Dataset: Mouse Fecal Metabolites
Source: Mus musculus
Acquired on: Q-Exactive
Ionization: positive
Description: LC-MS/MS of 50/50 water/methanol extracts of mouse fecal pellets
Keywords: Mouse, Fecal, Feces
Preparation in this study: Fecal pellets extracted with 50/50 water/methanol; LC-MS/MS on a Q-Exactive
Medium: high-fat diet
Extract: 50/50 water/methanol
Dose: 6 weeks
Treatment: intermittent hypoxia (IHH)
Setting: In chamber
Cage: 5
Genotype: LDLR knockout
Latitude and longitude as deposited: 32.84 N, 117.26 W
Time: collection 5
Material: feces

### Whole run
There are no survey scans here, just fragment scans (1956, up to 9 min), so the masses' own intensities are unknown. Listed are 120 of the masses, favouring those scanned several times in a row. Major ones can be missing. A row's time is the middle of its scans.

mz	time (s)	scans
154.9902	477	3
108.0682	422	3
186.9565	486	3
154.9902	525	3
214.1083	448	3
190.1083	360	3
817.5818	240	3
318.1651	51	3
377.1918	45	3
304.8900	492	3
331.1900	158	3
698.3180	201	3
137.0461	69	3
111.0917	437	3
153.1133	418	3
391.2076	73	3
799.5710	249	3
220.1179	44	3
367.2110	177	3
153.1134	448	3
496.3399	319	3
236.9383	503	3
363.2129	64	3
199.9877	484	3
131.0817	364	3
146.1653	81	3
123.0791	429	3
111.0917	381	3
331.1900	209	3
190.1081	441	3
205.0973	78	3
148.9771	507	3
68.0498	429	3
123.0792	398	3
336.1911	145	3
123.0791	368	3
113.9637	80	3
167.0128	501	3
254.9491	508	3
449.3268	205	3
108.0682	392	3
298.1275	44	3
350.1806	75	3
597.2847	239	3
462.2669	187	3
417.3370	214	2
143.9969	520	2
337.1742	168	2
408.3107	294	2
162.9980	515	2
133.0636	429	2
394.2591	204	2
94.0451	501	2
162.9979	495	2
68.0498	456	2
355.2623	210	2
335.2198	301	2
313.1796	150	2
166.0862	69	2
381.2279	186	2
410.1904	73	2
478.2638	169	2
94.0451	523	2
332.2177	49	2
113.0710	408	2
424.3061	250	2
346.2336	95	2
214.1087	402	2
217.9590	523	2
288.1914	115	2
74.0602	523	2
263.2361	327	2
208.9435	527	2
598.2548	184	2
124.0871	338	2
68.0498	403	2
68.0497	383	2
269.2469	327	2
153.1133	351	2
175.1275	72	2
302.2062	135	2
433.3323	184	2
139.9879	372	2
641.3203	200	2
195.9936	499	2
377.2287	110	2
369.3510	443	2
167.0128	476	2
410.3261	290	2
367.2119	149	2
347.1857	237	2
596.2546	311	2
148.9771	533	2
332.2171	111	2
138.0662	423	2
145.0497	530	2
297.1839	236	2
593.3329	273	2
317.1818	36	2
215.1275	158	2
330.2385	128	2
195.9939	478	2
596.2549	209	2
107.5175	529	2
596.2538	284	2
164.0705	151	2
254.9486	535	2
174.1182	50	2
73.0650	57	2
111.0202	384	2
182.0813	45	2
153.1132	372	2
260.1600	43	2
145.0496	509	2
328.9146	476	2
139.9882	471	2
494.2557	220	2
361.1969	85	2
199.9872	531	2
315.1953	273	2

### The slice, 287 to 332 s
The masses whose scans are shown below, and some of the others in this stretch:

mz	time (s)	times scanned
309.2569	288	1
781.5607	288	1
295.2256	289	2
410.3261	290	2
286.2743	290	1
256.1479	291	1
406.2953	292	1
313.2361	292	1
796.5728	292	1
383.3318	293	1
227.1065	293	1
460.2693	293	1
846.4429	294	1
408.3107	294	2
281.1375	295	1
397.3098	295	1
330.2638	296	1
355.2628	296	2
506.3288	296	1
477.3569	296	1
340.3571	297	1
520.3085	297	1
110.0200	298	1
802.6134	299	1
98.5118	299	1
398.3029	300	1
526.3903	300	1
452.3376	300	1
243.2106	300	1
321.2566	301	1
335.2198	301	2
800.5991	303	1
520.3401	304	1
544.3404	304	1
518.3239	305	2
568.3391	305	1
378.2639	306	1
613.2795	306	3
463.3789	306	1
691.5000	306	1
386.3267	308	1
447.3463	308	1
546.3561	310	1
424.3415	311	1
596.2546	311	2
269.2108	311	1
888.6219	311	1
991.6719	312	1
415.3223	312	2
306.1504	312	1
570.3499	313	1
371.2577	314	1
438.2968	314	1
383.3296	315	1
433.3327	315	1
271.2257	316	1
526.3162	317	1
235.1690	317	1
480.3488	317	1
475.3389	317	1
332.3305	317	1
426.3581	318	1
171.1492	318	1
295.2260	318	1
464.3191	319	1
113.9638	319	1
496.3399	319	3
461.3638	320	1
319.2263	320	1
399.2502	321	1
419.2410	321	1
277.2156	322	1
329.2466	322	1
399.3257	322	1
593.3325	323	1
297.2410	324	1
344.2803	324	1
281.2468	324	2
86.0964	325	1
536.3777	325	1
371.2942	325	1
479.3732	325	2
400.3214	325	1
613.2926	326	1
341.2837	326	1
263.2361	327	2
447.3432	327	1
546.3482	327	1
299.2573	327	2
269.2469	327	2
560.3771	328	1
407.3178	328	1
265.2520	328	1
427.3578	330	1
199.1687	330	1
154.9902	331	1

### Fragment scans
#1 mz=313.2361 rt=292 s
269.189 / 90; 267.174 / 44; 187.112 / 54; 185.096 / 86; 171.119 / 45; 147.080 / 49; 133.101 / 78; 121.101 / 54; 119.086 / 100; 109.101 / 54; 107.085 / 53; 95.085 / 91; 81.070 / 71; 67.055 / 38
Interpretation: Composition C18H33O4+; not identified further. Confidence 1.00.
Peaks:
  m/z 67.055 C5H7+
  m/z 81.070 C6H9+
  m/z 95.085 C7H11+
  m/z 107.085 C8H11+
  m/z 109.101 C8H13+
  m/z 119.086 C9H11+
  m/z 121.101 C9H13+ loss of C9H20O4
  m/z 133.101 C10H13+
  m/z 147.080 C10H11O+

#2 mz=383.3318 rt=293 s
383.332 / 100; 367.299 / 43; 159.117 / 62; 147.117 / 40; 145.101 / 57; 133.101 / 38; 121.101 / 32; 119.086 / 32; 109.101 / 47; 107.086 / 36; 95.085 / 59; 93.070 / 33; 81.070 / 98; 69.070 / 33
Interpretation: Composition C27H43O+; not identified further. Confidence 1.00. Likely class: Steroids and steroid derivatives.
Peaks:
  m/z 69.070 C5H9+
  m/z 81.070 C6H9+
  m/z 93.070 C7H9+
  m/z 95.085 C7H11+
  m/z 107.086 C8H11+
  m/z 109.101 C8H13+
  m/z 119.086 C9H11+
  m/z 121.101 C9H13+
  m/z 133.101 C10H13+
  m/z 145.101 C11H13+
  m/z 147.117 C11H15+
  m/z 159.117 C12H15+
  m/z 367.299 C26H39O+ loss of CH4
  m/z 383.332 C27H43O+ (precursor)

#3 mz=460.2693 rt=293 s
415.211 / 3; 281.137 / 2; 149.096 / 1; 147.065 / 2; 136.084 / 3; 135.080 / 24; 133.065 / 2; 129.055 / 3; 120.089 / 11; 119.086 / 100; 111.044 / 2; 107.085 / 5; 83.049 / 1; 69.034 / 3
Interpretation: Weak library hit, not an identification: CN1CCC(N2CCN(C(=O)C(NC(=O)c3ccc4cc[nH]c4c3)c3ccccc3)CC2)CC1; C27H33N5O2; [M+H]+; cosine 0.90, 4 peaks. Fragments with one fitting formula: 119.086 C9H11+.

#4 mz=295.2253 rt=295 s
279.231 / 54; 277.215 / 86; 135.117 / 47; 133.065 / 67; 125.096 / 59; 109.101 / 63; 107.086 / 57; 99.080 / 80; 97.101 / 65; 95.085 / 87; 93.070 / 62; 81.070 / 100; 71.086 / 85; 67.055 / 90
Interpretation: Composition C18H31O3+; not identified further. Confidence 1.00.
Peaks:
  m/z 67.055 C5H7+
  m/z 71.086 C5H11+
  m/z 81.070 C6H9+
  m/z 93.070 C7H9+
  m/z 95.085 C7H11+
  m/z 97.101 C7H13+ loss of C11H18O3
  m/z 99.080 C6H11O+ loss of C12H20O2
  m/z 107.086 C8H11+ loss of C10H20O3
  m/z 109.101 C8H13+ loss of C10H18O3
  m/z 125.096 C8H13O+ loss of C10H18O2
  m/z 133.065 C9H9O+
  m/z 135.117 C10H15+ loss of C8H16O3
  m/z 277.215 C18H29O2+ loss of H2O

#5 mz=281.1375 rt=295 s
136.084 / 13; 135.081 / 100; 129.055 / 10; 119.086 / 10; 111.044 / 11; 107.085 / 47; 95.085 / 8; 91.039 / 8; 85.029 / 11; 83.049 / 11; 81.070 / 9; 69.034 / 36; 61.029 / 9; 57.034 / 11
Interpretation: Composition C15H21O5+; not identified further. Confidence 1.00.
Peaks:
  m/z 57.034 C3H5O+
  m/z 61.029 C2H5O2+
  m/z 69.034 C4H5O+
  m/z 81.070 C6H9+
  m/z 83.049 C5H7O+ loss of C10H14O4
  m/z 85.029 C4H5O2+ loss of C11H16O3
  m/z 91.039 C3H7O3+ loss of C12H14O2
  m/z 95.085 C7H11+ loss of C8H10O5
  m/z 107.085 C8H11+ loss of C7H10O5
  m/z 111.044 C6H7O2+ loss of C9H14O3
  m/z 119.086 C9H11+ loss of C6H10O5
  m/z 129.055 C6H9O3+ loss of C9H12O2
  m/z 135.081 C9H11O+ loss of C6H10O4
Structure candidates for C15H22O6 [M+H-H2O]+, most likely first:
  27% Cc1ccc(C2OC(CO)C(O)C(C(O)CO)O2)cc1C
  9% Cc1ccc(C2OCC(O)C(C(O)C(O)CO)O2)cc1C
  7% Cc1ccc(C2OCC(O)C(C(O)C(O)CO)O2)c(C)c1
  57% something else

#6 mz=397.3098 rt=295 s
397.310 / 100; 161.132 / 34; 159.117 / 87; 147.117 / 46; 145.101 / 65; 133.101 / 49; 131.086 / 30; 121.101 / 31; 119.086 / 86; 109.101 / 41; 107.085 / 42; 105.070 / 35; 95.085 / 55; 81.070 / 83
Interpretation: Composition C27H41O2+; not identified further. Confidence 1.00. Likely class: Steroids and steroid derivatives.
Peaks:
  m/z 81.070 C6H9+
  m/z 95.085 C7H11+
  m/z 105.070 C8H9+
  m/z 107.085 C8H11+
  m/z 109.101 C8H13+
  m/z 119.086 C9H11+
  m/z 121.101 C9H13+
  m/z 131.086 C10H11+
  m/z 133.101 C10H13+
  m/z 145.101 C11H13+
  m/z 147.117 C11H15+
  m/z 159.117 C12H15+
  m/z 161.132 C12H17+
  m/z 397.310 C27H41O2+ (precursor)

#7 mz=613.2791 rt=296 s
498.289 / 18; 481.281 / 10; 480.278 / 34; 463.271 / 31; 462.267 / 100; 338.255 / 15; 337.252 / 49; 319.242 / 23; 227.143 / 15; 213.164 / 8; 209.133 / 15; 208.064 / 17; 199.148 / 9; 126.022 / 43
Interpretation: [M+NH4]+ of C26H45NO10S2; a weak lead is 3-Sulfocholyltaurine, CC(CCC(=O)NCCS(=O)(=O)O)C1CCC2C3C(O)CC4CC(OS(=O)(=O)O)CCC4(C)C3CC(O)C12C or something close to it. Confidence 0.52. Likely class: Steroids and steroid derivatives.
Peaks:
  m/z 126.022 C2H8NO3S+
  m/z 199.148 C15H19+
  m/z 208.064 C7H14NO4S+
  m/z 213.164 C16H21+
  m/z 227.143 C16H19O+
  m/z 462.267 C22H40NO9+ loss of C4H9NOS2
  m/z 480.278 C22H42NO10+ loss of C4H7NS2
  m/z 498.289 C23H48NO6S2+ loss of C3HNO4
Structure candidates for C26H45NO10S2 [M+NH4]+, most likely first:
  28% 3-Sulfocholyltaurine, CC(CCC(=O)NCCS(=O)(=O)O)C1CCC2C3C(O)CC4CC(OS(=O)(=O)O)CCC4(C)C3CC(O)C12C
  14% CC(CCC(=O)NCCS(=O)(=O)O)C1CCC2C3C(OS(=O)(=O)O)CC4CC(O)CCC4(C)C3CC(O)C12C
  3% CC(CCC(=O)NCCS(=O)(=O)O)C1CCC2C3C(O)CC4CC(O)CCC4(C)C3CC(OS(=O)(=O)O)C12C (in silico)
  55% something else

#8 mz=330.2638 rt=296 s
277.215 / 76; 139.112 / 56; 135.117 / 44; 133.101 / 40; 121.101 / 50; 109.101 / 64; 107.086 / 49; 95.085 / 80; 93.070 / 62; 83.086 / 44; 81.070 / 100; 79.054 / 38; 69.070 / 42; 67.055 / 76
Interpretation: Composition C18H36NO4+; not identified further. Confidence 1.00.
Peaks:
  m/z 67.055 C5H7+
  m/z 69.070 C5H9+
  m/z 79.054 C6H7+
  m/z 81.070 C6H9+
  m/z 83.086 C6H11+
  m/z 93.070 C7H9+
  m/z 95.085 C7H11+
  m/z 107.086 C8H11+
  m/z 109.101 C8H13+
  m/z 121.101 C9H13+
  m/z 133.101 C10H13+
  m/z 135.117 C10H15+
  m/z 139.112 C9H15O+ loss of C9H21NO3
  m/z 277.215 C18H29O2+ loss of 2 H2O + NH3

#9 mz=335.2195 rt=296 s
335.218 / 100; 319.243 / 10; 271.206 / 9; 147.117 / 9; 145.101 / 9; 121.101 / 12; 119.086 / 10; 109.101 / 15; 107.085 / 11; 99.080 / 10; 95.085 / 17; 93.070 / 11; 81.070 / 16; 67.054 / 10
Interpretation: Likely formula C18H32O4 ([M+Na]+, ion C18H32NaO4+). Another ion of the same compound would help confirm this. Confidence 0.91.
Peaks:
  m/z 67.054 C5H7+
  m/z 81.070 C6H9+
  m/z 93.070 C7H9+
  m/z 95.085 C7H11+
  m/z 99.080 C6H11O+
  m/z 107.085 C8H11+
  m/z 109.101 C8H13+
  m/z 119.086 C9H11+
  m/z 121.101 C9H13+
  m/z 145.101 C11H13+
  m/z 147.117 C11H15+
  m/z 335.218 C18H32NaO4+ (precursor)

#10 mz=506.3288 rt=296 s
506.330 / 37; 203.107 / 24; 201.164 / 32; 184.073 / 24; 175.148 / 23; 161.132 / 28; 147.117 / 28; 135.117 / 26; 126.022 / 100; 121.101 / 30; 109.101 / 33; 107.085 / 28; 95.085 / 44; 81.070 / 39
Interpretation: [M+H-2H2O]+ of C29H51NO6S; a weak lead is 3alpha,7alpha-dihydroxy-5beta-cholestan-26-oyl taurine, CC(CCCC(C)C1CCC2C3C(O)CC4CC(O)CCC4(C)C3CCC12C)C(=O)NCCS(=O)(=O)O or something close to it. Confidence 0.51. Likely class: Steroids and steroid derivatives.
Peaks:
  m/z 81.070 C6H9+
  m/z 95.085 C7H11+
  m/z 107.085 C8H11+
  m/z 109.101 C8H13+
  m/z 121.101 C9H13+
  m/z 126.022 C2H8NO3S+
  m/z 135.117 C10H15+
  m/z 147.117 C11H15+
  m/z 161.132 C12H17+
  m/z 175.148 C13H19+
  m/z 201.164 C15H21+
  m/z 203.107 C13H15O2+
  m/z 506.330 C29H48NO4S+ (precursor)
Structure candidates for C29H51NO6S [M+H-2H2O]+, most likely first:
  39% 3alpha,7alpha-dihydroxy-5beta-cholestan-26-oyl taurine, CC(CCCC(C)C1CCC2C3C(O)CC4CC(O)CCC4(C)C3CCC12C)C(=O)NCCS(=O)(=O)O
  61% something else

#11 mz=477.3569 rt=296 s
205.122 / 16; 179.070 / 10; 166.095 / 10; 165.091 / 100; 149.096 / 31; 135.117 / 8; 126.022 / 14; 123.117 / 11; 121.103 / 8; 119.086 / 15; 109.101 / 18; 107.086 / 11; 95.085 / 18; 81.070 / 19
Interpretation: Likely formula C29H48O5 ([M+H]+, ion C29H49O5+). Confidence 0.85. Likely class: Prenol lipids.
Peaks:
  m/z 81.070 C6H9+
  m/z 95.085 C7H11+
  m/z 107.086 C8H11+
  m/z 109.101 C8H13+
  m/z 119.086 C9H11+
  m/z 123.117 C9H15+
  m/z 135.117 C10H15+
  m/z 149.096 C10H13O+
  m/z 165.091 C10H13O2+
  m/z 179.070 C10H11O3+
  m/z 205.122 C13H17O2+

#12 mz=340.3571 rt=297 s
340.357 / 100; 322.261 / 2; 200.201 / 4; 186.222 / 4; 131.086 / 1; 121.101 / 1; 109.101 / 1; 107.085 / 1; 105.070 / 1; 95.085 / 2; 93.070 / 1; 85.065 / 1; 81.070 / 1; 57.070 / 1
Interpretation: Composition C22H46NO+; not identified further. Confidence 0.92.
Peaks:
  m/z 57.070 C4H9+
  m/z 81.070 C6H9+
  m/z 85.065 C5H9O+
  m/z 93.070 C7H9+
  m/z 95.085 C7H11+
  m/z 107.085 C8H11+
  m/z 109.101 C8H13+
  m/z 121.101 C9H13+
  m/z 186.222 C12H28N+ loss of C10H18O
  m/z 200.201 C12H26NO+ loss of C10H20
  m/z 340.357 C22H46NO+ (precursor)
Structure candidates for C22H46NO [M]+, most likely first:
  12% CCCCCCCCCC[N+](C)(C)CCCCCCCCC(C)=O (in silico)
  88% something else

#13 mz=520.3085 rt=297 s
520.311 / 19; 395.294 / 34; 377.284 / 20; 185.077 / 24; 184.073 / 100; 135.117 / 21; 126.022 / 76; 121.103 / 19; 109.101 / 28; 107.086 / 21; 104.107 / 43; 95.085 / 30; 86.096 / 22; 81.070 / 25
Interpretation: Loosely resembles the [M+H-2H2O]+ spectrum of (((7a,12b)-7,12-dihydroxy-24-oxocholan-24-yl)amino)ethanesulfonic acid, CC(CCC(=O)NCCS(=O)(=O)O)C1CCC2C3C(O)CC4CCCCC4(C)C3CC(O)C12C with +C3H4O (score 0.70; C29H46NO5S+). Fragments with one fitting formula: 135.117 C10H15+, 109.101 C8H13+, 107.086 C8H11+, 104.107 C5H14NO+, 95.085 C7H11+, 86.096 C5H12N+, 81.070 C6H9+. Possible markers: 104.107 (choline).

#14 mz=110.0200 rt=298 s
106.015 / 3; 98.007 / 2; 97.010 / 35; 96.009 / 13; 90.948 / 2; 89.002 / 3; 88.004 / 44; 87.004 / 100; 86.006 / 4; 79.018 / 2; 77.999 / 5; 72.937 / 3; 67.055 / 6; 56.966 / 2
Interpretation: Reads as inorganic or metal-containing ion. A better scan would help confirm this. Confidence 0.89.

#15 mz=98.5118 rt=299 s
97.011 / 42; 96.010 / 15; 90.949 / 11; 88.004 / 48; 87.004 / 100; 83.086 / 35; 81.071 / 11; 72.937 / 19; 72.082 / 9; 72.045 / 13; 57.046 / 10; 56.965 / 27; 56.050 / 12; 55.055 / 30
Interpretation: Not annotated.

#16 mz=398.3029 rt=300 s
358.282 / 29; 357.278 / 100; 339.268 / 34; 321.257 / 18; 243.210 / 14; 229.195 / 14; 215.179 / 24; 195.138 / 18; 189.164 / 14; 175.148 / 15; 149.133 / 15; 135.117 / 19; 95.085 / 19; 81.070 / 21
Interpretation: Best ion formula, uncertain: C26H40NO2+. Confidence 0.65.
Peaks:
  m/z 81.070 C6H9+
  m/z 95.085 C7H11+
  m/z 135.117 C10H15+
  m/z 149.133 C11H17+
  m/z 175.148 C13H19+
  m/z 189.164 C14H21+
  m/z 195.138 C12H19O2+
  m/z 215.179 C16H23+ loss of C10H17NO2
  m/z 229.195 C17H25+ loss of C9H15NO2
  m/z 243.210 C18H27+ loss of C8H13NO2
  m/z 321.257 C24H33+ loss of C2H7NO2
  m/z 339.268 C24H35O+ loss of C2H5NO
  m/z 357.278 C24H37O2+ loss of C2H3N
Structure candidates for C26H43NO4 [M+H-2H2O]+, most likely first:
  10% CC(=O)NC1CC2CC(O)CCC2(C)C2CCC3(C)C(C(C)CCC(=O)O)CCC3C12
  7% CC(=O)NC1CCC2(C)C(C1)CC(O)C1C2CCC2(C)C(C(C)CCC(=O)O)CCC12 (in silico)
  83% something else

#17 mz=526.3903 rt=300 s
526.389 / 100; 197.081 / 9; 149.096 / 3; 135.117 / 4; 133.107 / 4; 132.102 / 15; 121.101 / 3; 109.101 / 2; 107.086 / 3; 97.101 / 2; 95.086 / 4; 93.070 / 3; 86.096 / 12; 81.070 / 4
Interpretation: Ranked ion formulas (unconfirmed): C33H52NO4+, score 0.42. Fragments with one fitting formula: 135.117 C10H15+, 121.101 C9H13+, 109.101 C8H13+, 107.086 C8H11+, 97.101 C7H13+, 95.086 C7H11+, 93.070 C7H9+, 86.096 C5H12N+, 81.070 C6H9+.

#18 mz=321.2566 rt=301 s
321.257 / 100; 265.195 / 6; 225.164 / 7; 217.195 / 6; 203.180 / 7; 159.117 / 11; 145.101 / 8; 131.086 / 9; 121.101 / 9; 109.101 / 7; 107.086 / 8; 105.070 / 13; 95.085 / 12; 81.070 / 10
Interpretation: Best ion formula, uncertain: C24H33+. This spectrum alone may not be enough to confirm it. Confidence 0.59.
Peaks:
  m/z 81.070 C6H9+
  m/z 95.085 C7H11+
  m/z 105.070 C8H9+
  m/z 107.086 C8H11+
  m/z 109.101 C8H13+
  m/z 121.101 C9H13+
  m/z 131.086 C10H11+ loss of C14H22
  m/z 145.101 C11H13+ loss of C13H20
  m/z 159.117 C12H15+ loss of C12H18
  m/z 203.180 C15H23+ loss of C9H10
  m/z 217.195 C16H25+ loss of C8H8
  m/z 225.164 C17H21+ loss of C7H12
  m/z 265.195 C20H25+ loss of C4H8
  m/z 321.257 C24H33+ (precursor)
Structure candidates for C24H36O2 [M+H-2H2O]+, most likely first:
  20% CC12CCC(O)CC1=CC(O)C1C2CCC2(C)C(C3=CCCC3)CCC12
  4% CC#CC(C)(O)C1CCC2C3CC=C4CC(O)CCC4(C)C3CCC21C
  4% CC12CCC(C3=CCCC3)CC1=CC(O)C1C2CCC2(C)C(O)CCC12
  72% something else

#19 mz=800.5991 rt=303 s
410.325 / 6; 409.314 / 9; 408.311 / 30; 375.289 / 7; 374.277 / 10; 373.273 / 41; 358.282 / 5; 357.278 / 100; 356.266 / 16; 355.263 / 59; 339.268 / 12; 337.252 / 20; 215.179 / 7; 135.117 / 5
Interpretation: Best ion formula, uncertain: C48H82NO8+. Another ion of the same compound would help confirm this. Confidence 0.63.
Peaks:
  m/z 135.117 C10H15+
  m/z 215.179 C16H23+
  m/z 337.252 C24H33O+
  m/z 339.268 C24H35O+
  m/z 355.263 C24H35O2+
  m/z 357.278 C24H37O2+
  m/z 373.273 C24H37O3+
  m/z 375.289 C24H39O3+
  m/z 408.311 C24H42NO4+
  m/z 410.325 C24H44NO4+

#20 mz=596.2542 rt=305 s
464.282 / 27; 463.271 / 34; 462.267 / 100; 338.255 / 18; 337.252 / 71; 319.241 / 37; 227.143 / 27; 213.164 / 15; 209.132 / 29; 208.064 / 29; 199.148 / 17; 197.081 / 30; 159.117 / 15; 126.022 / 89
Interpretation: [M+H]+ of C26H45NO10S2; a weak lead is 3-Sulfocholyltaurine, CC(CCC(=O)NCCS(=O)(=O)O)C1CCC2C3C(O)CC4CC(OS(=O)(=O)O)CCC4(C)C3CC(O)C12C or something close to it. Confidence 0.52. Likely class: Steroids and steroid derivatives.
Peaks:
  m/z 126.022 C2H8NO3S+
  m/z 159.117 C12H15+
  m/z 197.081 C10H13O4+
  m/z 199.148 C15H19+
  m/z 208.064 C7H14NO4S+
  m/z 209.132 C16H17+
  m/z 213.164 C16H21+
  m/z 227.143 C16H19O+
  m/z 319.241 C24H31+
  m/z 337.252 C24H33O+
  m/z 462.267 C22H40NO9+ loss of C4H6OS2
Structure candidates for C26H45NO10S2 [M+H]+, most likely first:
  40% 3-Sulfocholyltaurine, CC(CCC(=O)NCCS(=O)(=O)O)C1CCC2C3C(O)CC4CC(OS(=O)(=O)O)CCC4(C)C3CC(O)C12C
  13% CC(CCC(=O)NCCS(=O)(=O)O)C1CCC2C3C(OS(=O)(=O)O)CC4CC(O)CCC4(C)C3CC(O)C12C
  6% CC(CCC(=O)NCCS(=O)(=O)O)C1CCC2C3C(OS(=O)(=O)O)C(O)C4CC(O)CCC4(C)C3CCC12C
  41% something else

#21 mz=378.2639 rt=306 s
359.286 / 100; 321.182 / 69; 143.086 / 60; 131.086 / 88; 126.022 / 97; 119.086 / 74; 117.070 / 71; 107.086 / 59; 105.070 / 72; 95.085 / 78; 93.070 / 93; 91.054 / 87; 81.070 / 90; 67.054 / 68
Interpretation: Composition C22H36NO4+; not identified further. Confidence 1.00.
Peaks:
  m/z 67.054 C5H7+
  m/z 81.070 C6H9+
  m/z 91.054 C7H7+
  m/z 93.070 C7H9+
  m/z 95.085 C7H11+
  m/z 105.070 C8H9+
  m/z 107.086 C8H11+
  m/z 117.070 C9H9+
  m/z 119.086 C9H11+
  m/z 131.086 C10H11+
  m/z 143.086 C11H11+

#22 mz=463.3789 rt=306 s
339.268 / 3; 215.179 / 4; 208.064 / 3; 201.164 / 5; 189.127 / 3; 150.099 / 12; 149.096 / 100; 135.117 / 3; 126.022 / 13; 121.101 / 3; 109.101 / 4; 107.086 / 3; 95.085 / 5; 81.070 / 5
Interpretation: Likely formula C29H50O4 ([M+H]+, ion C29H51O4+). Confidence 0.78.
Peaks:
  m/z 81.070 C6H9+
  m/z 95.085 C7H11+
  m/z 109.101 C8H13+
  m/z 149.096 C10H13O+
  m/z 201.164 C15H21+
  m/z 215.179 C16H23+

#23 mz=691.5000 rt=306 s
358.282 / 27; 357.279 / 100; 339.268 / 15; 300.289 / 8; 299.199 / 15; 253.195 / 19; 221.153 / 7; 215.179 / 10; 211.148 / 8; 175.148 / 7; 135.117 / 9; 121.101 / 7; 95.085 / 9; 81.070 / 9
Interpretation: Ranked ion formulas (unconfirmed): C36H72N2O8P+, score 0.12. Fragments with one fitting formula: 135.117 C10H15+, 121.101 C9H13+, 95.085 C7H11+, 81.070 C6H9+.

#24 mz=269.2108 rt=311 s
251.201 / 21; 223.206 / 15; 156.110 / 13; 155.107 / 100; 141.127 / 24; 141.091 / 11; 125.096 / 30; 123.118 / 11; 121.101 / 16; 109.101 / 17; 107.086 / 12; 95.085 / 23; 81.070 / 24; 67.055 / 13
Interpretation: A weak lead: FA 16:2;O, C16H28O3, [M+H]+. Confidence 0.54.
Peaks:
  m/z 67.055 C5H7+
  m/z 81.070 C6H9+ loss of C10H20O3
  m/z 95.085 C7H11+ loss of C9H18O3
  m/z 107.086 C8H11+ loss of C8H18O3
  m/z 109.101 C8H13+ loss of C8H16O3
  m/z 121.101 C9H13+ loss of C7H16O3
  m/z 125.096 C8H13O+ loss of C8H16O2
  m/z 141.091 C8H13O2+ loss of C8H16O
  m/z 141.127 C9H17O+ loss of C7H12O2
  m/z 155.107 C9H15O2+ loss of C7H14O
  m/z 223.206 C15H27O+ loss of CH2O2
  m/z 251.201 C16H27O2+ loss of H2O

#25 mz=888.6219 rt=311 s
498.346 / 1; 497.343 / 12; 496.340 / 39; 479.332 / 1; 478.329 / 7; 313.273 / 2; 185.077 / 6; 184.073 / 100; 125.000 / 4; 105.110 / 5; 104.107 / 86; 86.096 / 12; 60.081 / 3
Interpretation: Fragments with one fitting formula: 104.107 C5H14NO+, 86.096 C5H12N+. Possible markers: 104.107 (choline).

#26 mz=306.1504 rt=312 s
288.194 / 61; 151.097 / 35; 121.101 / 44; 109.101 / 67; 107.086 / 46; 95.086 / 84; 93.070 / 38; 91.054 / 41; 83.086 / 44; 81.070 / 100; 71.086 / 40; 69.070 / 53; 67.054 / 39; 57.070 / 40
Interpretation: Fragments with one fitting formula: 121.101 C9H13+, 109.101 C8H13+, 107.086 C8H11+, 95.086 C7H11+, 93.070 C7H9+, 91.054 C7H7+, 83.086 C6H11+, 81.070 C6H9+, 71.086 C5H11+, 69.070 C5H9+, 67.054 C5H7+, 57.070 C4H9+. Possible markers: 91.054 (benzyl or tropylium).

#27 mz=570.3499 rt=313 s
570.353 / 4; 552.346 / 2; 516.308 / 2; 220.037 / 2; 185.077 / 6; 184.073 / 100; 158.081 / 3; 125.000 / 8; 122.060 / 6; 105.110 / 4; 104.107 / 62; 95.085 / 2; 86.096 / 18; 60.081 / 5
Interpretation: Fragments with one fitting formula: 104.107 C5H14NO+, 86.096 C5H12N+, 60.081 C3H10N+. Possible markers: 104.107 (choline).

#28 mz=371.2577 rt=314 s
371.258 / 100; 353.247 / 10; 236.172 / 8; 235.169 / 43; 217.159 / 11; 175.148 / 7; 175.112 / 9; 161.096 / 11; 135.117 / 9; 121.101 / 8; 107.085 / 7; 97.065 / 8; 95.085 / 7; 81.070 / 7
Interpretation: Likely 3-oxochola-4,6-dien-24-oate, CC(CCC(=O)O)C1CCC2C3C=CC4=CC(=O)CCC4(C)C3CCC12C (C24H34O3, [M+H]+). Confidence 0.86. Likely class: Steroids and steroid derivatives.
Peaks:
  m/z 81.070 C6H9+
  m/z 95.085 C7H11+
  m/z 97.065 C6H9O+
  m/z 107.085 C8H11+
  m/z 121.101 C9H13+
  m/z 135.117 C10H15+
  m/z 161.096 C11H13O+
  m/z 175.112 C12H15O+ loss of C12H20O2
  m/z 175.148 C13H19+ loss of C11H16O3
  m/z 217.159 C15H21O+ loss of C9H14O2
  m/z 235.169 C15H23O2+ loss of C9H12O
  m/z 353.247 C24H33O2+ loss of H2O
  m/z 371.258 C24H35O3+ (precursor)
Structure candidates for C24H34O3 [M+H]+, most likely first:
  86% 3-oxochola-4,6-dien-24-oate, CC(CCC(=O)O)C1CCC2C3C=CC4=CC(=O)CCC4(C)C3CCC12C
  3% C=CCC1CC2=CC(=O)CCC2(C)C2CCC3(C)C(CC(=O)O)CCC3C12
  11% something else

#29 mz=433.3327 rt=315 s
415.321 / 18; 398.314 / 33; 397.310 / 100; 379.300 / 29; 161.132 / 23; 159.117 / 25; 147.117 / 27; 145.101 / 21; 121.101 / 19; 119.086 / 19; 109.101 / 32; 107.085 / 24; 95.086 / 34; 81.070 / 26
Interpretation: Composition C27H45O4+; not identified further. Confidence 1.00. Likely class: Steroids and steroid derivatives.
Peaks:
  m/z 81.070 C6H9+
  m/z 95.086 C7H11+
  m/z 107.085 C8H11+
  m/z 109.101 C8H13+
  m/z 119.086 C9H11+
  m/z 121.101 C9H13+
  m/z 145.101 C11H13+
  m/z 147.117 C11H15+
  m/z 159.117 C12H15+
  m/z 161.132 C12H17+
  m/z 379.300 C27H39O+ loss of 3 H2O
  m/z 397.310 C27H41O2+ loss of 2 H2O
  m/z 415.321 C27H43O3+ loss of H2O
Structure candidates, most likely first:
  5% 3beta,4beta-dihydroxycholest-5-en-26-oate, CC(CCCC(C)C1CCC2C3CC=C4C(O)C(O)CCC4(C)C3CCC12C)C(=O)O as [M+H]+
  4% trihydroxycholestanoic acid, CC(CCCC(C)C1CCC2C3C(O)CC4CC(O)CCC4(C)C3CC(O)C12C)C(=O)O as [M+H-H2O]+
  3% CC(CCCC(C)C1CC(O)C2C3C(O)CC4CC(O)CCC4(C)C3CCC12C)C(=O)O as [M+H-H2O]+
  3% CC(CCCC(C)C1C(O)CC2C3C(O)CC4CC(O)CCC4(C)C3CCC21C)C(=O)O as [M+H-H2O]+
  85% something else

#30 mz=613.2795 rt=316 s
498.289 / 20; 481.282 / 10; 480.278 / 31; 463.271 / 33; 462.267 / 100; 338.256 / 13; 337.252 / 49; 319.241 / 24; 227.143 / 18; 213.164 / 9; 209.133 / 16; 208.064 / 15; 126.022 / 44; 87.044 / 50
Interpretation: Best ion formula, uncertain: C26H49N2O10S2+. Confidence 0.69.
Peaks:
  m/z 87.044 C4H7O2+
  m/z 126.022 C2H8NO3S+
  m/z 208.064 C7H14NO4S+
  m/z 213.164 C16H21+
  m/z 227.143 C16H19O+
  m/z 462.267 C22H40NO9+ loss of C4H9NOS2
  m/z 498.289 C23H48NO6S2+ loss of C3HNO4
Structure candidates for C26H45NO10S2 [M+NH4]+, most likely first:
  17% 3-Sulfocholyltaurine, CC(CCC(=O)NCCS(=O)(=O)O)C1CCC2C3C(O)CC4CC(OS(=O)(=O)O)CCC4(C)C3CC(O)C12C
  5% CC(CCC(=O)NCCS(=O)(=O)O)C1CCC2C3C(OS(=O)(=O)O)C(O)C4CC(O)CCC4(C)C3CCC12C
  5% CC(CCC(=O)NCCS(=O)(=O)O)C1CCC2C3C(OS(=O)(=O)O)CC4CC(O)CCC4(C)C3CC(O)C12C
  73% something else

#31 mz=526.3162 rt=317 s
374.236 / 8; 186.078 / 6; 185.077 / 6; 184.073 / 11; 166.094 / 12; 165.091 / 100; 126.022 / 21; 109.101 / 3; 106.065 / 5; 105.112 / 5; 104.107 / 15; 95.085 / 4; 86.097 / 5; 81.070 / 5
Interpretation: Likely formula C28H47NO6S ([M+H]+, ion C28H48NO6S+). Confidence 0.86. Likely class: Prenol lipids.
Peaks:
  m/z 81.070 C6H9+
  m/z 86.097 C5H12N+
  m/z 95.085 C7H11+
  m/z 104.107 C5H14NO+
  m/z 106.065 C7H8N+
  m/z 126.022 C2H8NO3S+
  m/z 165.091 C10H13O2+
  m/z 374.236 C19H36NO4S+ loss of C9H12O2
Structure candidates for C28H47NO6S [M+H]+, most likely first:
  15% Cc1c(C)c2c(c(C)c1O)CCC(C)(CCCC(C)CCCC(C)CCC(=O)NCCS(=O)(=O)O)O2 (in silico)
  85% something else

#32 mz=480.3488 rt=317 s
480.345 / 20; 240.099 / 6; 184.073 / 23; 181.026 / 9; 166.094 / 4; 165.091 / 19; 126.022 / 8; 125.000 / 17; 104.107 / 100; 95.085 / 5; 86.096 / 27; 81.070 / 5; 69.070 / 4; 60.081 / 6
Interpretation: Fragments with one fitting formula: 104.107 C5H14NO+, 86.096 C5H12N+, 81.070 C6H9+, 60.081 C3H10N+. Possible markers: 104.107 (choline).

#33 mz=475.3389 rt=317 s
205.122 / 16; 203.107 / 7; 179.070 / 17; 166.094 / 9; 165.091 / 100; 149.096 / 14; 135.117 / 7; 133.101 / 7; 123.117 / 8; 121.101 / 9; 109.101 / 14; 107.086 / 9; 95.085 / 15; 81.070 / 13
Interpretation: Composition C29H47O5+; not identified further. Confidence 0.99. Likely class: Prenol lipids.
Peaks:
  m/z 81.070 C6H9+
  m/z 95.085 C7H11+
  m/z 107.086 C8H11+
  m/z 109.101 C8H13+
  m/z 121.101 C9H13+
  m/z 123.117 C9H15+
  m/z 133.101 C10H13+
  m/z 135.117 C10H15+
  m/z 149.096 C10H13O+
  m/z 165.091 C10H13O2+
  m/z 179.070 C10H11O3+
  m/z 203.107 C13H15O2+
  m/z 205.122 C13H17O2+

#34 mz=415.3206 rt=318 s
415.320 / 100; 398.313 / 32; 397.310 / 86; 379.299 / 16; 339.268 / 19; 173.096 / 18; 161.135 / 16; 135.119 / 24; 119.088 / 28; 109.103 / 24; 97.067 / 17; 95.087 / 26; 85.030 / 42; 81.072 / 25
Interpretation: Composition C27H43O3+; not identified further. Much of the strong signal is not assigned to this ion.

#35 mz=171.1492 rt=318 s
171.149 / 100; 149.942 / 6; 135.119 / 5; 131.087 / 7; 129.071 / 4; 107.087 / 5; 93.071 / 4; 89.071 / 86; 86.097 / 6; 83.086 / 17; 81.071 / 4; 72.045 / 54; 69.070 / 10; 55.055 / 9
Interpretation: Likely formula C9H18N2O ([M+H]+, ion C9H19N2O+). Confidence 0.88.
Peaks:
  m/z 55.055 C4H7+ loss of C5H12N2O
  m/z 69.070 C5H9+ loss of C4H10N2O
  m/z 72.045 C3H6NO+ loss of C6H13N
  m/z 81.071 C6H9+ loss of C3H10N2O
  m/z 83.086 C6H11+ loss of C3H8N2O
  m/z 86.097 C5H12N+ loss of C4H7NO
  m/z 89.071 C3H9N2O+ loss of C6H10
  m/z 93.071 C7H9+
  m/z 171.149 C9H19N2O+ (precursor)
Structure candidates for C9H18N2O [M+H]+, most likely first:
  47% 3-Cyclohexyl-1,1-dimethylurea, CN(C)C(=O)NC1CCCCC1
  53% something else

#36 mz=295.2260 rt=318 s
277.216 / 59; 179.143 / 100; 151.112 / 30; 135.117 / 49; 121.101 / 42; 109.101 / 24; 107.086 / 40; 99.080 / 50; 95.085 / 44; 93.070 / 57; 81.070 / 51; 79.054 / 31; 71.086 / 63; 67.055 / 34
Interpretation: Likely formula C18H30O3 ([M+H]+, ion C18H31O3+). Confidence 0.96. Likely class: Fatty Acyls.
Peaks:
  m/z 67.055 C5H7+
  m/z 71.086 C5H11+
  m/z 79.054 C6H7+
  m/z 81.070 C6H9+
  m/z 93.070 C7H9+
  m/z 95.085 C7H11+
  m/z 99.080 C6H11O+ loss of C12H20O2
  m/z 107.086 C8H11+ loss of C10H20O3
  m/z 109.101 C8H13+ loss of C10H18O3
  m/z 121.101 C9H13+ loss of C9H18O3
  m/z 135.117 C10H15+ loss of C8H16O3
  m/z 151.112 C10H15O+ loss of C8H16O2
  m/z 179.143 C12H19O+ loss of C6H12O2
  m/z 277.216 C18H29O2+ loss of H2O

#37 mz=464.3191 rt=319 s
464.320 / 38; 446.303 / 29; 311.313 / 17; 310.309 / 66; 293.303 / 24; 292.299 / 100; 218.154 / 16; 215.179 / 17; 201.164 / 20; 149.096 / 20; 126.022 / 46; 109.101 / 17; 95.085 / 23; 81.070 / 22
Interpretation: Best ion formula, uncertain: C23H46NO8+. This spectrum alone may not be enough to confirm it. Confidence 0.51.
Peaks:
  m/z 81.070 C6H9+
  m/z 95.085 C7H11+
  m/z 109.101 C8H13+
  m/z 149.096 C10H13O+
  m/z 201.164 C15H21+
  m/z 215.179 C16H23+
  m/z 218.154 C14H20NO+
  m/z 292.299 C20H38N+ loss of C3H8O8
  m/z 310.309 C20H40NO+ loss of C3H6O7
  m/z 464.320 C23H46NO8+ (precursor)

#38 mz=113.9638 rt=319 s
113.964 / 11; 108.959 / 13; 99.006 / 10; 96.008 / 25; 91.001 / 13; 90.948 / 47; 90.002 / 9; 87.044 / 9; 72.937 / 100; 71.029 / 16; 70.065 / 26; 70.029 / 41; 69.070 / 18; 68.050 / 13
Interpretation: Likely iron adduct ion: FeC2H4NO+. Confidence 0.97.

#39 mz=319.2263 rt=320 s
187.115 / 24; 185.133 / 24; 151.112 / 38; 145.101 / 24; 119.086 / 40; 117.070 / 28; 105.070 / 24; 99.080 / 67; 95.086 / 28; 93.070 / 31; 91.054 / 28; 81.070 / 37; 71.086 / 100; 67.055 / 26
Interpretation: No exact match. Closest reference: 7-ethenyl-1,4a,7-trimethyl-6-oxo-2,3,4,8,8a,9,10,10a-octahydrophenanthrene-1-carboxylic acid, C=CC1(C)CC2CCC3C(C)(C(=O)O)CCCC3(C)C2=CC1=O ([M+H]+ 317.2111), shifted by +2.0157 (+H2). That gives C20H30O3 ([M+H]+). The link is tentative.
Peaks:
  m/z 67.055 C5H7+
  m/z 71.086 C5H11+
  m/z 81.070 C6H9+
  m/z 91.054 C7H7+
  m/z 93.070 C7H9+
  m/z 95.086 C7H11+
  m/z 105.070 C8H9+
  m/z 117.070 C9H9+
  m/z 119.086 C9H11+
  m/z 145.101 C11H13+ loss of C9H18O3
  m/z 151.112 C10H15O+ loss of C10H16O2
  m/z 185.133 C14H17+ loss of C6H14O3

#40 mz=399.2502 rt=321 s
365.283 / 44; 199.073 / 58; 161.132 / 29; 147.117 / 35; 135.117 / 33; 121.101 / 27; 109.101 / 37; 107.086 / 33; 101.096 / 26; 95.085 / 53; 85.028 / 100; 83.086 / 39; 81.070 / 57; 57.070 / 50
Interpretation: Likely Tri(butoxyethyl)phosphate, CCCCOCCOP(=O)(OCCOCCCC)OCCOCCCC (C18H39O7P, [M+H]+). Confidence 0.84.
Peaks:
  m/z 57.070 C4H9+ from *CCCC
  m/z 81.070 C6H9+
  m/z 83.086 C6H11+
  m/z 85.028 C4H5O2+
  m/z 95.085 C7H11+
  m/z 101.096 C6H13O+ from *CCOCCCC
  m/z 107.086 C8H11+
  m/z 109.101 C8H13+
  m/z 121.101 C9H13+
  m/z 135.117 C10H15+
  m/z 147.117 C11H15+
  m/z 161.132 C12H17+
  m/z 199.073 C6H16O5P+
Structure candidates for C18H39O7P [M+H]+, most likely first:
  84% Tri(butoxyethyl)phosphate, CCCCOCCOP(=O)(OCCOCCCC)OCCOCCCC
  16% something else

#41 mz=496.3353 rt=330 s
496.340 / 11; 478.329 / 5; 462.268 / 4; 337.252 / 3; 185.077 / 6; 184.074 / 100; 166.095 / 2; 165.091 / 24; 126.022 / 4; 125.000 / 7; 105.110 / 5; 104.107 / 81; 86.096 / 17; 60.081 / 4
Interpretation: Composition C24H51NO7P+; not identified further. Confidence 1.00. Likely class: Glycerophospholipids.
Peaks:
  m/z 60.081 C3H10N+
  m/z 86.096 C5H12N+
  m/z 104.107 C5H14NO+
  m/z 125.000 C2H6O4P+
  m/z 165.091 C10H13O2+
  m/z 184.074 C5H15NO4P+
  m/z 478.329 C24H49NO6P+ loss of H2O
  m/z 496.340 C24H51NO7P+ (precursor)

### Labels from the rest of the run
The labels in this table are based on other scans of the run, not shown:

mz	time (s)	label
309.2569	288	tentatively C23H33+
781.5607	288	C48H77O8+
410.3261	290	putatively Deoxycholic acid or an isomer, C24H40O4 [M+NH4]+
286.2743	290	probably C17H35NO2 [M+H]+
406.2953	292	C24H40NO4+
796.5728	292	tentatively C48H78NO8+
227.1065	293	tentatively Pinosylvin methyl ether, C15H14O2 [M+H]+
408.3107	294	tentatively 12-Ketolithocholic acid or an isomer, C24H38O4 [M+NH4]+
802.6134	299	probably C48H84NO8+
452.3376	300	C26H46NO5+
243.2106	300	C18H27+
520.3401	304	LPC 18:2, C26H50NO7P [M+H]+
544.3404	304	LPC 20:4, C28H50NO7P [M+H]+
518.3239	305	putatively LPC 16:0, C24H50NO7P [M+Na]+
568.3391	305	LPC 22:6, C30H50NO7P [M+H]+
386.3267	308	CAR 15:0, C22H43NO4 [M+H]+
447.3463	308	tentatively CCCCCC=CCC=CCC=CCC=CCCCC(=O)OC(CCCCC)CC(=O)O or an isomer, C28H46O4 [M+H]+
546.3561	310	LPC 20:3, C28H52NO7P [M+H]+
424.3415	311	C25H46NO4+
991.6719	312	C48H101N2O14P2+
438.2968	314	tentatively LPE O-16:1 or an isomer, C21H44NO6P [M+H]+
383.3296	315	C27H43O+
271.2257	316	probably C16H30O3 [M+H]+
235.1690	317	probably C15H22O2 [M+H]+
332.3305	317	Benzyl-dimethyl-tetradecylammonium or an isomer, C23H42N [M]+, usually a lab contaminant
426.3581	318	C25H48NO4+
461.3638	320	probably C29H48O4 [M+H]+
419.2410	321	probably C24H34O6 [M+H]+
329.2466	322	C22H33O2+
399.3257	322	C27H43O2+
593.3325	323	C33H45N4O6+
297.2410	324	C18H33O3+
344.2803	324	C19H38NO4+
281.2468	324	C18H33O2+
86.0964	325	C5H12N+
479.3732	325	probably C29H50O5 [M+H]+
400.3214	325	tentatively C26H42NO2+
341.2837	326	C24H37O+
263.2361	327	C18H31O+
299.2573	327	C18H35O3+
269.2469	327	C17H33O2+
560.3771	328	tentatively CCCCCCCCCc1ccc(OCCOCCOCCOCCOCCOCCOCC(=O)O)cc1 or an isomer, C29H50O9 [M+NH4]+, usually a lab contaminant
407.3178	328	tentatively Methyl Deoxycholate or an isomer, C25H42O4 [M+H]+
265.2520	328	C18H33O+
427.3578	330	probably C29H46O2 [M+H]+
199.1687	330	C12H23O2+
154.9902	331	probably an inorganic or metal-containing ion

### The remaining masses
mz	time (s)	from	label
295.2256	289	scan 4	C18H31O3+
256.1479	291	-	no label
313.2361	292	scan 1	C18H33O4+
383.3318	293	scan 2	C27H43O+
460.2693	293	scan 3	no label
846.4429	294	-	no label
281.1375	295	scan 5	C15H21O5+
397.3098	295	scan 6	C27H41O2+
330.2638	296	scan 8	C18H36NO4+
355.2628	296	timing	probably [M+H-2H2O]+ of the molecule that gives 408.3107 (tentatively 12-Ketolithocholic acid or an isomer)
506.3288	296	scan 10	tentatively 3alpha,7alpha-dihydroxy-5beta-cholestan-26-oyl taurine or an isomer, C29H51NO6S [M+H-2H2O]+
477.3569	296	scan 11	probably C29H48O5 [M+H]+
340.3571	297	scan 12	C22H46NO+
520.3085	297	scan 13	no label
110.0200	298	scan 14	probably an inorganic or metal-containing ion
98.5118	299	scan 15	no label
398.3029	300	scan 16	tentatively C26H40NO2+
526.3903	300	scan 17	no label
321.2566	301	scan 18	tentatively C24H33+
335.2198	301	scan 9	probably C18H32O4 [M+Na]+
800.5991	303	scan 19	tentatively C48H82NO8+
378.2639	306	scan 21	C22H36NO4+
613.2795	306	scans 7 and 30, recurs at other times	tentatively 3-Sulfocholyltaurine or an isomer, C26H45NO10S2 [M+NH4]+ (perhaps background, or a peak's tail)
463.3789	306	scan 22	probably C29H50O4 [M+H]+
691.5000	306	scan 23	no label
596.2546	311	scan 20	tentatively 3-Sulfocholyltaurine or an isomer, C26H45NO10S2 [M+H]+
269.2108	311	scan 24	tentatively FA 16:2;O, C16H28O3 [M+H]+
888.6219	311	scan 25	no label
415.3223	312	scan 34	probably C27H43O3+ (the spectrum may be mixed)
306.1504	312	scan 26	no label
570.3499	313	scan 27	no label
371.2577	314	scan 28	likely 3-oxochola-4,6-dien-24-oate, C24H34O3 [M+H]+
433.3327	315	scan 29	C27H45O4+
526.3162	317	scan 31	probably C28H47NO6S [M+H]+
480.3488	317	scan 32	no label
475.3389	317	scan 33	C29H47O5+
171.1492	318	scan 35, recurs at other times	probably C9H18N2O [M+H]+ (perhaps background, or a peak's tail)
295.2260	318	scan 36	probably C18H30O3 [M+H]+
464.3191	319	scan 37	tentatively C23H46NO8+
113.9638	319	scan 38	probably an iron adduct ion
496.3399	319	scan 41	C24H51NO7P+
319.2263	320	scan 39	probably C20H30O3 [M+H]+
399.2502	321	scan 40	likely Tri(butoxyethyl)phosphate, C18H39O7P [M+H]+, usually a lab contaminant
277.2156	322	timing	probably [M+H-H2O]+ of the molecule that gives 295.2260 (C18H30O3)
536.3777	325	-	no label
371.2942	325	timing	probably [M+H-2H2O]+ of the molecule that gives 407.3178 (tentatively Methyl Deoxycholate or an isomer)
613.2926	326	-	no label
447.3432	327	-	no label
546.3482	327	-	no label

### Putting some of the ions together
- At 294 s, 2 masses probably come from one molecule, tentatively 12-Ketolithocholic acid or an isomer (C24H38O4): 408.3107 [M+NH4]+ and 355.2628 [M+H-2H2O]+.
- At 318 s, 2 masses probably come from one molecule, C18H30O3: 295.2260 [M+H]+ and 277.2156 [M+H-H2O]+.
- At 328 s, 2 masses probably come from one molecule, tentatively Methyl Deoxycholate or an isomer (C25H42O4): 407.3178 [M+H]+ and 371.2942 [M+H-2H2O]+.